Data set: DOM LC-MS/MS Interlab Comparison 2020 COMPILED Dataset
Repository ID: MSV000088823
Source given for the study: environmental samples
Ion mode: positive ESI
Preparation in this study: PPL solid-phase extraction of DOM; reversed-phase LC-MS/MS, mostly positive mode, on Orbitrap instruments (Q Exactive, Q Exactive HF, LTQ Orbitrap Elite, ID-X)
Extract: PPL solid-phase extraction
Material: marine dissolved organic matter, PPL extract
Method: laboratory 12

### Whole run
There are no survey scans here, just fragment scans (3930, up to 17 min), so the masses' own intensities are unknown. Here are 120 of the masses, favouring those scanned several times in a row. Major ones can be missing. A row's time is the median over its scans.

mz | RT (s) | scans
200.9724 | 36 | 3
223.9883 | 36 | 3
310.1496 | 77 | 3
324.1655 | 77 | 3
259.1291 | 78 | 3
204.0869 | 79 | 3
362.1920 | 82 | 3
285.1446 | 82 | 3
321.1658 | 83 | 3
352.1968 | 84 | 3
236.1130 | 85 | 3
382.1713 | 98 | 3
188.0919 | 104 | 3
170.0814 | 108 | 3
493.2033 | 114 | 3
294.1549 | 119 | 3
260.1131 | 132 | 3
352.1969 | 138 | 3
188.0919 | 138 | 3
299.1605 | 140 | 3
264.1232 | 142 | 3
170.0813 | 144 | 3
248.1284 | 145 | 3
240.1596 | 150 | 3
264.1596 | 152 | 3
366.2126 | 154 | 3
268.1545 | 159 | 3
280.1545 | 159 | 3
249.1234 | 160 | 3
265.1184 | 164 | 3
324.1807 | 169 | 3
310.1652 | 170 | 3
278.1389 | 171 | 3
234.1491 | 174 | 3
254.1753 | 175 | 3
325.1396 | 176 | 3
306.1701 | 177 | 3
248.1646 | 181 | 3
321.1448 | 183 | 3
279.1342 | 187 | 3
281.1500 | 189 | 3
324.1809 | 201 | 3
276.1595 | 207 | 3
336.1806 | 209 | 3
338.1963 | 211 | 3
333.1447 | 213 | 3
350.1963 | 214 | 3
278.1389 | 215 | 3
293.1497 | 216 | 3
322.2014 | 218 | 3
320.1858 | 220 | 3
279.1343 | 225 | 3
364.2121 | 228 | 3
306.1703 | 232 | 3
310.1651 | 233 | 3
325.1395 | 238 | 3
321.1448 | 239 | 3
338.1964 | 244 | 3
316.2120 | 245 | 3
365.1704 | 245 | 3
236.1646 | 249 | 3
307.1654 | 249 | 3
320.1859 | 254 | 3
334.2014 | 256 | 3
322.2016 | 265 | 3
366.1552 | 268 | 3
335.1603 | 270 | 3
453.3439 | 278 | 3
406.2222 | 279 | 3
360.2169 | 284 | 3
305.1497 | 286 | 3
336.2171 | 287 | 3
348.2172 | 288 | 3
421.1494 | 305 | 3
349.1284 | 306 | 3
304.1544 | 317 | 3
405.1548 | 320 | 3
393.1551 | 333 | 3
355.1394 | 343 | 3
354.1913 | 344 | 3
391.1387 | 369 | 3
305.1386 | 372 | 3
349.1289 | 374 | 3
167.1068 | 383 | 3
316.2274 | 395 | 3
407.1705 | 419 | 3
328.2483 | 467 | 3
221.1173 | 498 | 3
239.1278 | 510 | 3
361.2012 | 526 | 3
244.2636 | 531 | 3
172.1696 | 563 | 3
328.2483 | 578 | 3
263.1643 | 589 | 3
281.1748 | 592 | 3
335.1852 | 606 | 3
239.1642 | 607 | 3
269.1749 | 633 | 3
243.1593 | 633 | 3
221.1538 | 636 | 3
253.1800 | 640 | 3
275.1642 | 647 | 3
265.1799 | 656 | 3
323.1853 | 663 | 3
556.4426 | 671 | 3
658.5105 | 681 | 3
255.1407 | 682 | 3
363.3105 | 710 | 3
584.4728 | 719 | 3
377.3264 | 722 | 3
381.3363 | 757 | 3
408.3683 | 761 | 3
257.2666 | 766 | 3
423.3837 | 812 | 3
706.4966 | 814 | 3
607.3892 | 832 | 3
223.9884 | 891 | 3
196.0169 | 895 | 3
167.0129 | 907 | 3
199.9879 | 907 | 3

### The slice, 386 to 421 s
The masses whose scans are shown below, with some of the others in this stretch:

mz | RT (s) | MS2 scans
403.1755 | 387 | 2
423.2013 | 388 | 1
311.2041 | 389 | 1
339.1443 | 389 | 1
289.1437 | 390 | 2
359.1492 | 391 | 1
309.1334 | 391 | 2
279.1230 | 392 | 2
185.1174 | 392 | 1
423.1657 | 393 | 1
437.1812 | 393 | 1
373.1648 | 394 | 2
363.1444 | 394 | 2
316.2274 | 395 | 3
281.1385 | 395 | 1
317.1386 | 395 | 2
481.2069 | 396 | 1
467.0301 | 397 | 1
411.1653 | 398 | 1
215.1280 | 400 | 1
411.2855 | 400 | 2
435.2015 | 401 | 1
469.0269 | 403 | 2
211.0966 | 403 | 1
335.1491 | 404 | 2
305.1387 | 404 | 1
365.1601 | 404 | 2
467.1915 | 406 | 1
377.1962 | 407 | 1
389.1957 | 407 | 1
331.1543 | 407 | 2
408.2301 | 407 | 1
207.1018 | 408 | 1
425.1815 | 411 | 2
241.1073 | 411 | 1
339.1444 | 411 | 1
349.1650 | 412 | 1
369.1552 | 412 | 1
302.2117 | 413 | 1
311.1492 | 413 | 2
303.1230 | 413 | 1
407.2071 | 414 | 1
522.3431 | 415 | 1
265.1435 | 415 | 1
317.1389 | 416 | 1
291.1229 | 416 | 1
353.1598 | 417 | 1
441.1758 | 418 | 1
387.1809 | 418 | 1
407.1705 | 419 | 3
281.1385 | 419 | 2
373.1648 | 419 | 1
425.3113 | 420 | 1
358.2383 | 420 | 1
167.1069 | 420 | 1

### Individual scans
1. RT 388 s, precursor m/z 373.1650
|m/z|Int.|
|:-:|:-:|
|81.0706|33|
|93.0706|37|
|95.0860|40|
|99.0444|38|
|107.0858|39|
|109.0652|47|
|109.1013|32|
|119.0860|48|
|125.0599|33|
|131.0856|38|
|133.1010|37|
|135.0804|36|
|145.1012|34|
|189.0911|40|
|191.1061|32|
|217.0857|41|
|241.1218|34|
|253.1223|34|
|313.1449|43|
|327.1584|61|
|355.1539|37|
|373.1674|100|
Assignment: Ion formula C21H25O6+; adduct and structure open.
Assigned peaks: 81.0706: C6H9+ | 93.0706: C7H9+ | 95.0860: C7H11+ | 99.0444: C5H7O2+ | 107.0858: C8H11+ | 109.0652: C7H9O+ | 109.1013: C8H13+ | 119.0860: C9H11+ | 125.0599: C7H9O2+ | 131.0856: C10H11+ | 135.0804: C9H11O+ | 145.1012: C11H13+ | 189.0911: C12H13O2+ | 217.0857: C13H13O3+ | 253.1223: C17H17O2+ | 313.1449: C19H21O4+ (loss of C2H4O2) | 355.1539: C21H23O5+ (loss of H2O) | 373.1674: precursor

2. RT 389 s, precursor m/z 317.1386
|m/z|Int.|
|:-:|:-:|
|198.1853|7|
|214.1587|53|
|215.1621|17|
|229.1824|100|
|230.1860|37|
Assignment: Ion formula C18H21O5+; adduct and structure open. This scan alone may not settle the call.

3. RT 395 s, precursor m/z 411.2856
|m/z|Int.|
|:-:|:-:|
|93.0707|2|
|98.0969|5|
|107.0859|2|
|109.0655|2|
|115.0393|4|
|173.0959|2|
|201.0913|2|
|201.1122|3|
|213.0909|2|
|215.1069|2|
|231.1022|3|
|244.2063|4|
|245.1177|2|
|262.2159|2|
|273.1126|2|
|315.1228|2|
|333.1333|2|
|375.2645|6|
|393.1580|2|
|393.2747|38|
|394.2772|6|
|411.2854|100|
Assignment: Tentative composition C22H39N2O5+.
Assigned peaks: 93.0707: C7H9+ | 98.0969: C6H12N+ | 107.0859: C8H11+ | 109.0655: C7H9O+ | 115.0393: C5H7O3+ | 173.0959: C12H13O+ | 201.0913: C13H13O2+ | 201.1122: C10H17O4+ | 213.0909: C14H13O2+ | 215.1069: C14H15O2+ | 244.2063: C17H26N+ | 375.2645: C22H35N2O3+ (loss of 2 H2O) | 393.2747: C22H37N2O4+ (loss of H2O) | 411.2854: precursor

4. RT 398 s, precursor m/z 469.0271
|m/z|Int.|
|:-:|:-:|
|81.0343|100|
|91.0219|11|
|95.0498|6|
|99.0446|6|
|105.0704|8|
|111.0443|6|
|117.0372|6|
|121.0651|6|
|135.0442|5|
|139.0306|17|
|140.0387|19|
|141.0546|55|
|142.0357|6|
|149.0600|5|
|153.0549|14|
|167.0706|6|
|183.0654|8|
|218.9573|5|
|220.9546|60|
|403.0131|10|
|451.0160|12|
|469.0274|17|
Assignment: Fragments with one fitting formula: 153.0549 C8H9O3+, 121.0651 C8H9O+, 111.0443 C6H7O2+, 105.0704 C8H9+, 99.0446 C5H7O2+, 95.0498 C6H7O+, 81.0343 C5H5O+.

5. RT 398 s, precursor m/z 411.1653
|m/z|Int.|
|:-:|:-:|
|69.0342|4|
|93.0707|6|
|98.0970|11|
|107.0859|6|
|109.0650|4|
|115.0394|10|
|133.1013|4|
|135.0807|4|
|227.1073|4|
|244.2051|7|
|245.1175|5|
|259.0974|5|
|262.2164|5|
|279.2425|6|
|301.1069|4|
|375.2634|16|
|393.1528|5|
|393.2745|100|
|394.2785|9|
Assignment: C20H27O9+; most likely C20H26O9 as [M+H]+. No structure assigned.

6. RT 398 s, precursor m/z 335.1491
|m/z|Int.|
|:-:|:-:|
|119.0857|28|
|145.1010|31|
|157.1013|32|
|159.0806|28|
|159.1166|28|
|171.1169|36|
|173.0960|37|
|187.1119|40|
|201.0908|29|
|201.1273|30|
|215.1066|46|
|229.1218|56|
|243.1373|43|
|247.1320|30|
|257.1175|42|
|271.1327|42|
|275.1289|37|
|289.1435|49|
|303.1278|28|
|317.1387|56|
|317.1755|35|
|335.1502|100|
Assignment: Ion formula C18H23O6+; adduct and structure open.
Assigned peaks: 119.0857: C9H11+ | 145.1010: C11H13+ | 157.1013: C12H13+ | 159.0806: C11H11O+ | 159.1166: C12H15+ | 171.1169: C13H15+ | 173.0960: C12H13O+ | 187.1119: C13H15O+ | 201.0908: C13H13O2+ | 201.1273: C14H17O+ | 215.1066: C14H15O2+ | 257.1175: C16H17O3+ (loss of C2H6O3) | 275.1289: C16H19O4+ (loss of C2H4O2) | 289.1435: C17H21O4+ (loss of CH2O2) | 317.1387: C18H21O5+ (loss of H2O) | 335.1502: precursor

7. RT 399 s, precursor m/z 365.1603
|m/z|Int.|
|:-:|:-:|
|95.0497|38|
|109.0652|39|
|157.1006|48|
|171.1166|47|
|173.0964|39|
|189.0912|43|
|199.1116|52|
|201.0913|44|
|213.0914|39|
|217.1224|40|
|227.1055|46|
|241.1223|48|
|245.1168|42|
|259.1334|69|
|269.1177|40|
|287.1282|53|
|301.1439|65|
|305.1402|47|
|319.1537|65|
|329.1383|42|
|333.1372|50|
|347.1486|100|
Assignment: C19H25O7+; most likely C19H24O7 as [M+H]+. No structure assigned.
Assigned peaks: 95.0497: C6H7O+ | 109.0652: C7H9O+ | 171.1166: C13H15+ | 173.0964: C12H13O+ | 189.0912: C12H13O2+ | 199.1116: C14H15O+ | 201.0913: C13H13O2+ | 213.0914: C14H13O2+ | 217.1224: C14H17O2+ | 241.1223: C16H17O2+ | 259.1334: C16H19O3+ | 269.1177: C17H17O3+ | 287.1282: C17H19O4+ (loss of C2H6O3) | 301.1439: C18H21O4+ (loss of CH2O2 + H2O) | 305.1402: C17H21O5+ (loss of C2H4O2) | 329.1383: C19H21O5+ (loss of 2 H2O)

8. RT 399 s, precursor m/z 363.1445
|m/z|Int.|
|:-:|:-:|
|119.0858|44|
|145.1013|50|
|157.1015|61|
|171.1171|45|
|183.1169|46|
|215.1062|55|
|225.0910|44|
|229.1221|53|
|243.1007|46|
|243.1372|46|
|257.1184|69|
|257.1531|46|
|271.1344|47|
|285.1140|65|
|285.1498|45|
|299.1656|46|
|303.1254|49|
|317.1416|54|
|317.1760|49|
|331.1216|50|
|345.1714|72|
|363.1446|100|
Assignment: C19H23O7+; most likely C19H22O7 as [M+H]+. No structure assigned.
Structure candidates for C19H22O7 [M+H]+, most likely first: Nagilactone C, CC(C)c1oc(=O)cc2c1C(O)C1OC(=O)C3(C)C(O)C4OC4C2(C)C13: 7% | CC1C(=O)OC2CC34C5OC(=O)C3(OC3OC(=O)C(C)C34C(C)C5C)C21: 4% | other: 89%
Assigned peaks: 119.0858: C9H11+ | 145.1013: C11H13+ | 157.1015: C12H13+ | 171.1171: C13H15+ | 183.1169: C14H15+ | 225.0910: C15H13O2+ | 229.1221: C15H17O2+ | 257.1184: C16H17O3+ | 271.1344: C17H19O3+ (loss of C2H4O4) | 285.1140: C17H17O4+ (loss of C2H6O3) | 285.1498: C18H21O3+ (loss of CH2O4) | 363.1446: precursor

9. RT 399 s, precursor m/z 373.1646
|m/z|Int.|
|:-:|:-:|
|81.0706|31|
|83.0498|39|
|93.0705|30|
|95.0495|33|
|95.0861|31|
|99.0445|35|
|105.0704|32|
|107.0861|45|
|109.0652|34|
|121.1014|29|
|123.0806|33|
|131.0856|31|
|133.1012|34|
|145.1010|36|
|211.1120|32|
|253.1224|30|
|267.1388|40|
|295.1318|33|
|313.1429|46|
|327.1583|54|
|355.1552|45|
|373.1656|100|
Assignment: Ion formula C21H25O6+; adduct and structure open.
Assigned peaks: 81.0706: C6H9+ | 83.0498: C5H7O+ | 93.0705: C7H9+ | 95.0495: C6H7O+ | 95.0861: C7H11+ | 99.0445: C5H7O2+ | 105.0704: C8H9+ | 107.0861: C8H11+ | 109.0652: C7H9O+ | 131.0856: C10H11+ | 145.1010: C11H13+ | 211.1120: C15H15O+ | 253.1224: C17H17O2+ | 267.1388: C18H19O2+ | 355.1552: C21H23O5+ (loss of H2O) | 373.1656: precursor

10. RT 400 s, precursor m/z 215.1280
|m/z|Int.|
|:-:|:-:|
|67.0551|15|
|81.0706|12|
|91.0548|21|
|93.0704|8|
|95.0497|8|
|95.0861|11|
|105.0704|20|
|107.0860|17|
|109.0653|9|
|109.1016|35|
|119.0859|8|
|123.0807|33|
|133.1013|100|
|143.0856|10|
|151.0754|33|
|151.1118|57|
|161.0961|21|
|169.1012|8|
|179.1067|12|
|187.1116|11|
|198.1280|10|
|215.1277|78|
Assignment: Tentatively the lipid FA 11:2;O2 (C11H18O4, [M+H]+).
Assigned peaks: 67.0551: C5H7+ | 81.0706: C6H9+ | 91.0548: C7H7+ | 93.0704: C7H9+ | 95.0497: C6H7O+ | 95.0861: C7H11+ | 105.0704: C8H9+ | 107.0860: C8H11+ | 109.0653: C7H9O+ | 109.1016: C8H13+ | 119.0859: C9H11+ | 143.0856: C11H11+ | 151.0754: C9H11O2+ | 151.1118: C10H15O+ (loss of CH2O2 + H2O) | 161.0961: C11H13O+ (loss of 3 H2O) | 179.1067: C11H15O2+ (loss of 2 H2O) | 215.1277: precursor

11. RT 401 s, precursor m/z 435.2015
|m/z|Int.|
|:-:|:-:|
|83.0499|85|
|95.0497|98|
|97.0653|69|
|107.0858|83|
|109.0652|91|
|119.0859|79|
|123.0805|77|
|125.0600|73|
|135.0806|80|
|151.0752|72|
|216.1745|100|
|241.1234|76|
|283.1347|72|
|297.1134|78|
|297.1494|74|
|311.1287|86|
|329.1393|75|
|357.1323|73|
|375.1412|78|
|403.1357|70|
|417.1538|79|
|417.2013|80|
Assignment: C23H31O8+; most likely C23H30O8 as [M+H]+. No structure assigned.
Assigned peaks: 83.0499: C5H7O+ | 95.0497: C6H7O+ | 97.0653: C6H9O+ | 107.0858: C8H11+ | 109.0652: C7H9O+ | 119.0859: C9H11+ | 125.0600: C7H9O2+ | 135.0806: C9H11O+ | 151.0752: C9H11O2+ | 241.1234: C16H17O2+ | 283.1347: C18H19O3+ | 297.1494: C19H21O3+ | 329.1393: C19H21O5+

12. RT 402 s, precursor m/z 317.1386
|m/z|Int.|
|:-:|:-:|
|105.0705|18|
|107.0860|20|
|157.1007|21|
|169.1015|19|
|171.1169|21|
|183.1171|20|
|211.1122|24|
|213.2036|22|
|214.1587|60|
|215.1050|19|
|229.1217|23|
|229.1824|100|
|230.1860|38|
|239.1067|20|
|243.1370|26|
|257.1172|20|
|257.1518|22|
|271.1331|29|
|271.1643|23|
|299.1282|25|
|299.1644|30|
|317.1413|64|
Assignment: Ion formula C18H21O5+; adduct and structure open. This scan alone may not settle the call.
Assigned peaks: 105.0705: C8H9+ | 107.0860: C8H11+ | 157.1007: C12H13+ | 169.1015: C13H13+ | 171.1169: C13H15+ | 183.1171: C14H15+ | 211.1122: C15H15O+ | 239.1067: C16H15O2+ (loss of C2H6O3) | 257.1172: C16H17O3+ (loss of C2H4O2) | 271.1331: C17H19O3+ (loss of CH2O2) | 299.1282: C18H19O4+ (loss of H2O) | 317.1413: precursor

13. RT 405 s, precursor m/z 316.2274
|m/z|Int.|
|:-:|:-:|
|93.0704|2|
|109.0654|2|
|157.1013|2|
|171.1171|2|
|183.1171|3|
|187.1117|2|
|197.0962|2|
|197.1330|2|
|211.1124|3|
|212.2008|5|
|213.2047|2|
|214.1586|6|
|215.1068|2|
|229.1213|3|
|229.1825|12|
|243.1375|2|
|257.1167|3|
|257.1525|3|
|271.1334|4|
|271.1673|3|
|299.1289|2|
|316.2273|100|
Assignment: Tentative composition C20H30NO2+.
Assigned peaks: 93.0704: C7H9+ | 109.0654: C7H9O+ | 157.1013: C12H13+ | 171.1171: C13H15+ | 183.1171: C14H15+ | 187.1117: C13H15O+ | 197.1330: C15H17+ | 212.2008: C13H26NO+ | 215.1068: C14H15O2+ | 229.1825: C16H23N+• | 316.2273: precursor

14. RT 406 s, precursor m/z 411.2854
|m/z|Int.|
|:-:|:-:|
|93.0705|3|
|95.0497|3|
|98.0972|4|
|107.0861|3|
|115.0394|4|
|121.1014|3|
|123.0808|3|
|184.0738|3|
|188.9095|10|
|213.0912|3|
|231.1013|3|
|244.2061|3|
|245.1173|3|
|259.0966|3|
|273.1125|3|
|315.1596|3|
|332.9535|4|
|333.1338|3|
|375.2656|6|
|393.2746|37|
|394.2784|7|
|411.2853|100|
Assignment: C22H39N2O5+; most likely C22H38N2O5 as [M+H]+. No structure assigned.
Assigned peaks: 93.0705: C7H9+ | 95.0497: C6H7O+ | 98.0972: C6H12N+ | 107.0861: C8H11+ | 115.0394: C5H7O3+ | 213.0912: C14H13O2+ | 244.2061: C17H26N+ | 375.2656: C22H35N2O3+ (loss of 2 H2O) | 393.2746: C22H37N2O4+ (loss of H2O) | 411.2853: precursor

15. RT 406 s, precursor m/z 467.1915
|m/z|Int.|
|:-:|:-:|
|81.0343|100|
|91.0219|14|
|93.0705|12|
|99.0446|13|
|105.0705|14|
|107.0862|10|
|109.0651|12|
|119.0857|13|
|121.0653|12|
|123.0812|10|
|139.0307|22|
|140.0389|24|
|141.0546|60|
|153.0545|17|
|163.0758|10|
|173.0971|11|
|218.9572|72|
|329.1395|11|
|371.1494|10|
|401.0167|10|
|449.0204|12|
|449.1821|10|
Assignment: C23H31O10+; most likely C23H30O10 as [M+H]+. No structure assigned.
Assigned peaks: 81.0343: C5H5O+ | 93.0705: C7H9+ | 99.0446: C5H7O2+ | 105.0705: C8H9+ | 107.0862: C8H11+ | 109.0651: C7H9O+ | 119.0857: C9H11+ | 121.0653: C8H9O+ | 141.0546: C7H9O3+ | 153.0545: C8H9O3+ | 163.0758: C10H11O2+ | 173.0971: C12H13O+ | 329.1395: C19H21O5+ | 371.1494: C21H23O6+ | 449.1821: C23H29O9+ (loss of H2O)

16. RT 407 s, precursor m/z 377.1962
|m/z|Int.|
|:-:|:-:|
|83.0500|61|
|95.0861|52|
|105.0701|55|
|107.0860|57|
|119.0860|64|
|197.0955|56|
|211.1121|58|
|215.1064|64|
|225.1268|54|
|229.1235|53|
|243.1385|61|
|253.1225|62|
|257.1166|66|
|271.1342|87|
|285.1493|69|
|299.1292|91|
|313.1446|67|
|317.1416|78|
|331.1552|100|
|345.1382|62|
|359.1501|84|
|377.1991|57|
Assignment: C21H29O6+; most likely C21H28O6 as [M+H]+. No structure assigned.
Assigned peaks: 83.0500: C5H7O+ | 95.0861: C7H11+ | 105.0701: C8H9+ | 107.0860: C8H11+ | 119.0860: C9H11+ | 211.1121: C15H15O+ | 215.1064: C14H15O2+ | 229.1235: C15H17O2+ | 243.1385: C16H19O2+ | 271.1342: C17H19O3+ | 285.1493: C18H21O3+ (loss of C3H8O3) | 299.1292: C18H19O4+ | 313.1446: C19H21O4+ | 331.1552: C19H23O5+ (loss of C2H6O) | 377.1991: precursor

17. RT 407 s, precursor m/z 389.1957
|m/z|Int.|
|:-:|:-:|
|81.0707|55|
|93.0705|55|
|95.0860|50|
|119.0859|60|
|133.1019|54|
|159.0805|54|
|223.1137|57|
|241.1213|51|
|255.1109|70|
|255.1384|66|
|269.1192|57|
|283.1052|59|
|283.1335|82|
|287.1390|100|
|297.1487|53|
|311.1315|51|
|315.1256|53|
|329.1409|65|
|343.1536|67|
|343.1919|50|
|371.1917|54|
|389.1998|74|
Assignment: Ion formula C22H29O6+; adduct and structure open.
Assigned peaks: 81.0707: C6H9+ | 93.0705: C7H9+ | 95.0860: C7H11+ | 119.0859: C9H11+ | 159.0805: C11H11O+ | 255.1384: C17H19O2+ | 283.1335: C18H19O3+ | 297.1487: C19H21O3+ (loss of C3H8O3) | 343.1919: C21H27O4+ (loss of CH2O2) | 389.1998: precursor

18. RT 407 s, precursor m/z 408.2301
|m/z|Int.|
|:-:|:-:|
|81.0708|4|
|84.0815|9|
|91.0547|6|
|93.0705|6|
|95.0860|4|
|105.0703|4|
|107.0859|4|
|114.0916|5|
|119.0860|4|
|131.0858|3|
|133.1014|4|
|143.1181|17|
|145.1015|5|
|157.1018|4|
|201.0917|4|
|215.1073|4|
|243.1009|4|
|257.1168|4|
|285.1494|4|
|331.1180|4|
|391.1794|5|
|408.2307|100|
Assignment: Fragments with one fitting formula: 157.1018 C12H13+, 145.1015 C11H13+, 143.1181 C7H15N2O+, 131.0858 C10H11+, 119.0860 C9H11+, 114.0916 C6H12NO+, 107.0859 C8H11+, 105.0703 C8H9+, 95.0860 C7H11+, 93.0705 C7H9+, 91.0547 C7H7+, 84.0815 C5H10N+.

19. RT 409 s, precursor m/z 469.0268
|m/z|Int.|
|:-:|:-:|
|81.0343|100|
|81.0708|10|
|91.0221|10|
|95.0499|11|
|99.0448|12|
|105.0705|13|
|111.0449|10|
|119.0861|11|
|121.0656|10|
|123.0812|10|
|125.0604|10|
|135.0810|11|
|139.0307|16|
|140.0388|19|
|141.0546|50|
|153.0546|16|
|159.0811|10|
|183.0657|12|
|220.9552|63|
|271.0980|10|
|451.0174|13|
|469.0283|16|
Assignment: Neutral losses: H2O to 451.0174. Fragments with one fitting formula: 135.0810 C9H11O+, 125.0604 C7H9O2+, 121.0656 C8H9O+, 119.0861 C9H11+, 111.0449 C6H7O2+, 105.0705 C8H9+, 99.0448 C5H7O2+, 95.0499 C6H7O+, 81.0343 C5H5O+.

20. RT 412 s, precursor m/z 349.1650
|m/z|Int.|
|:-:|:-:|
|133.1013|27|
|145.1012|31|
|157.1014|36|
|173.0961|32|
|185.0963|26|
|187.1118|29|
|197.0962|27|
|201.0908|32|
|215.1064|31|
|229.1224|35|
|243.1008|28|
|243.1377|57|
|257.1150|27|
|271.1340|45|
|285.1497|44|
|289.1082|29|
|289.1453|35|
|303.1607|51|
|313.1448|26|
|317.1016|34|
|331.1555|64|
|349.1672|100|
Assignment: C19H25O6+; most likely C19H24O6 as [M+H]+. No structure assigned.
Assigned peaks: 145.1012: C11H13+ | 157.1014: C12H13+ | 173.0961: C12H13O+ | 185.0963: C13H13O+ | 187.1118: C13H15O+ | 197.0962: C14H13O+ | 201.0908: C13H13O2+ | 215.1064: C14H15O2+ | 229.1224: C15H17O2+ | 271.1340: C17H19O3+ (loss of C2H6O3) | 285.1497: C18H21O3+ (loss of CH2O2 + H2O) | 289.1082: C16H17O5+ (loss of C3H8O) | 289.1453: C17H21O4+ (loss of C2H4O2) | 303.1607: C18H23O4+ (loss of CH2O2) | 313.1448: C19H21O4+ (loss of 2 H2O) | 331.1555: C19H23O5+ (loss of H2O) | 349.1672: precursor

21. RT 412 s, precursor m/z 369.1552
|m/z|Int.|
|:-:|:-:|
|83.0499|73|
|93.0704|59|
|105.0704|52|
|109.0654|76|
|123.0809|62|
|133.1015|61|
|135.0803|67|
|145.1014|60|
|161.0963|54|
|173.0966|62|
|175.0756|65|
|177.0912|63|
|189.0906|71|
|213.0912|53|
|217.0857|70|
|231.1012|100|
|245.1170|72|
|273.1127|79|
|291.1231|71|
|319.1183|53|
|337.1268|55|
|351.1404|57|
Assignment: C18H25O8+; most likely C18H24O8 as [M+H]+. No structure assigned.
Assigned peaks: 83.0499: C5H7O+ | 93.0704: C7H9+ | 105.0704: C8H9+ | 109.0654: C7H9O+ | 135.0803: C9H11O+ | 145.1014: C11H13+ | 161.0963: C11H13O+ | 173.0966: C12H13O+ | 175.0756: C11H11O2+ | 177.0912: C11H13O2+ | 217.0857: C13H13O3+ | 273.1127: C16H17O4+ | 291.1231: C16H19O5+ (loss of C2H6O3) | 319.1183: C17H19O6+

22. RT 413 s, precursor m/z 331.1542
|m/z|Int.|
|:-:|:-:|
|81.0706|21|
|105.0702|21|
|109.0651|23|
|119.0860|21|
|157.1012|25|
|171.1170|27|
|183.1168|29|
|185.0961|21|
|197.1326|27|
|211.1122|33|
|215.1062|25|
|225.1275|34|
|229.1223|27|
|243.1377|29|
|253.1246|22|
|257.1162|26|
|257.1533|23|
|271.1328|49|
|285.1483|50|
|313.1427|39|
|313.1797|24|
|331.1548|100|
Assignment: Ion formula C19H23O5+; adduct and structure open.
Assigned peaks: 81.0706: C6H9+ | 105.0702: C8H9+ | 109.0651: C7H9O+ | 119.0860: C9H11+ | 157.1012: C12H13+ | 171.1170: C13H15+ | 183.1168: C14H15+ | 185.0961: C13H13O+ | 197.1326: C15H17+ | 211.1122: C15H15O+ | 225.1275: C16H17O+ | 229.1223: C15H17O2+ | 271.1328: C17H19O3+ (loss of C2H4O2) | 331.1548: precursor

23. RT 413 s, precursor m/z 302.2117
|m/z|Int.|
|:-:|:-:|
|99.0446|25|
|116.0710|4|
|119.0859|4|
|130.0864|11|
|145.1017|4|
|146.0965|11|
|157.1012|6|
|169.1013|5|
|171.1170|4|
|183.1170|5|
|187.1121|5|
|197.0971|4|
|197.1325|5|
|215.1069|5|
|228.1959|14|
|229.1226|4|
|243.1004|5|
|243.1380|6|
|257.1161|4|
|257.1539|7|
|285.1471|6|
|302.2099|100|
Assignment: Formula candidates: C19H28NO2+, score 0.87. The first would be C19H27NO2 as [M+H]+. Assuming C19H28NO2+: fragments: 257.1539 C17H21O2+, 243.1380 C16H19O2+, 229.1226 C15H17O2+, 215.1069 C14H15O2+, 197.1325 C15H17+, 187.1121 C13H15O+, 183.1170 C14H15+, 171.1170 C13H15+, 169.1013 C13H13+, 157.1012 C12H13+, 146.0965 C10H12N+, 145.1017 C11H13+, 130.0864 C6H12NO2+, 119.0859 C9H11+, 116.0710 C5H10NO2+, 99.0446 C5H7O2+. Neutral losses: C2H7N to 257.1539, C3H9N to 243.1380.

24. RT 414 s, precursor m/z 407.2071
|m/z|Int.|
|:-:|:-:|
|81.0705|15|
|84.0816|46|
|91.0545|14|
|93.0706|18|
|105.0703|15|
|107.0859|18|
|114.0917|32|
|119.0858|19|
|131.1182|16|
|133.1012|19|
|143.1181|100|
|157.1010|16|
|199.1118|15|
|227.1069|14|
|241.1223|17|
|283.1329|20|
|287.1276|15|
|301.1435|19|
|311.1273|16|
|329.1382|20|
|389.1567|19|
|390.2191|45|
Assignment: Fragments with one fitting formula: 143.1181 C7H15N2O+, 131.1182 C6H15N2O+, 119.0858 C9H11+, 114.0917 C6H12NO+, 107.0859 C8H11+, 105.0703 C8H9+, 93.0706 C7H9+, 91.0545 C7H7+, 84.0816 C5H10N+, 81.0705 C6H9+.

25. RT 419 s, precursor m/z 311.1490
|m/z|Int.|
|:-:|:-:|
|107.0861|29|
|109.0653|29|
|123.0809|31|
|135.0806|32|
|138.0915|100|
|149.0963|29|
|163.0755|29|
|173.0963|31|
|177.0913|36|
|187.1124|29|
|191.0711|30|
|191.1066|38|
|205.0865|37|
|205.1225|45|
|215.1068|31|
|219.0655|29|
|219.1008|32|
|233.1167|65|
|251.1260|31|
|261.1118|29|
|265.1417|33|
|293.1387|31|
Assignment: C16H23O6+; most likely C16H22O6 as [M+H]+. No structure assigned.
Assigned peaks: 107.0861: C8H11+ | 109.0653: C7H9O+ | 135.0806: C9H11O+ | 149.0963: C10H13O+ | 163.0755: C10H11O2+ | 173.0963: C12H13O+ | 177.0913: C11H13O2+ | 187.1124: C13H15O+ | 191.0711: C11H11O3+ | 191.1066: C12H15O2+ | 205.0865: C12H13O3+ | 205.1225: C13H17O2+ | 215.1068: C14H15O2+ | 293.1387: C16H21O5+ (loss of H2O)

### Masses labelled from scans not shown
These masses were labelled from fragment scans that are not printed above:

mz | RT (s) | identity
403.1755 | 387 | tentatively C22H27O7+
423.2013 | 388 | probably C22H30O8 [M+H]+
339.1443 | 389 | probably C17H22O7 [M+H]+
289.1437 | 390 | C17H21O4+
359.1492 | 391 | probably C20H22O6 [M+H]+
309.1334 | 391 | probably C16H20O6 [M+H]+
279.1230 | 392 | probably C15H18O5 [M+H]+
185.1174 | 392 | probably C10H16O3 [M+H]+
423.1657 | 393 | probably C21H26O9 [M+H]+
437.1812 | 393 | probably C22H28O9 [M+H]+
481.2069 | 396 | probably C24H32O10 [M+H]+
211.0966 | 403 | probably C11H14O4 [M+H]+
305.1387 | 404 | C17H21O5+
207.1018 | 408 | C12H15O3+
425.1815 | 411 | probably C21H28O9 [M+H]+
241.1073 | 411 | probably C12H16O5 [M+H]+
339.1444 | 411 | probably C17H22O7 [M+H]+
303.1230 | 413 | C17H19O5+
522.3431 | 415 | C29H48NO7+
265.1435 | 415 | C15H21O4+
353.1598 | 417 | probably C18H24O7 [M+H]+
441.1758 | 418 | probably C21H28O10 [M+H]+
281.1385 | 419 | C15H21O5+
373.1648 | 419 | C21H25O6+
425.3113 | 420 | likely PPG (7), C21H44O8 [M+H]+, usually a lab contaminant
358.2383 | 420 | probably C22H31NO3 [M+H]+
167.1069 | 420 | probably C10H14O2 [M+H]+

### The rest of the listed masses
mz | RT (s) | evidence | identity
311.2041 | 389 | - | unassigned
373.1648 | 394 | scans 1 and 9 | C21H25O6+
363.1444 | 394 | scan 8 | probably C19H22O7 [M+H]+
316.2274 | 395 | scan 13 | tentatively C20H30NO2+
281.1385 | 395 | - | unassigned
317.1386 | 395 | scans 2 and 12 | probably C18H21O5+
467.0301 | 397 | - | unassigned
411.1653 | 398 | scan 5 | probably C20H26O9 [M+H]+
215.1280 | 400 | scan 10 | tentatively FA 11:2;O2, C11H18O4 [M+H]+
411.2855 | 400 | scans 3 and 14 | probably C22H38N2O5 [M+H]+
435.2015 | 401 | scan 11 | probably C23H30O8 [M+H]+
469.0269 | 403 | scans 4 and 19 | unassigned
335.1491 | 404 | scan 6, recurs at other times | C18H23O6+ (perhaps background, or a peak's tail)
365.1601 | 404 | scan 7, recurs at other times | probably C19H24O7 [M+H]+ (perhaps background, or a peak's tail)
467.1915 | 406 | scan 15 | probably C23H30O10 [M+H]+
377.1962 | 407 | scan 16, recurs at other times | probably C21H28O6 [M+H]+ (perhaps background, or a peak's tail)
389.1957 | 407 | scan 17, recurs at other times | C22H29O6+ (perhaps background, or a peak's tail)
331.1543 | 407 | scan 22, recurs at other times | C19H23O5+ (perhaps background, or a peak's tail)
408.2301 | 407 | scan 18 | unassigned
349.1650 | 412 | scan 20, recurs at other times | probably C19H24O6 [M+H]+ (perhaps background, or a peak's tail)
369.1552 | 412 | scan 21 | probably C18H24O8 [M+H]+
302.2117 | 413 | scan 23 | unassigned
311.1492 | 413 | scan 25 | probably C16H22O6 [M+H]+
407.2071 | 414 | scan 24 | unassigned
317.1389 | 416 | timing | probably [M+H-2H2O]+ of the molecule that gives 353.1598 (C18H24O7)
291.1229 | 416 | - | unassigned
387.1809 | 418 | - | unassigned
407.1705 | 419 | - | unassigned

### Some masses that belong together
- At 417 s, 2 masses probably come from one molecule, C18H24O7: 353.1598 [M+H]+ and 317.1389 [M+H-2H2O]+.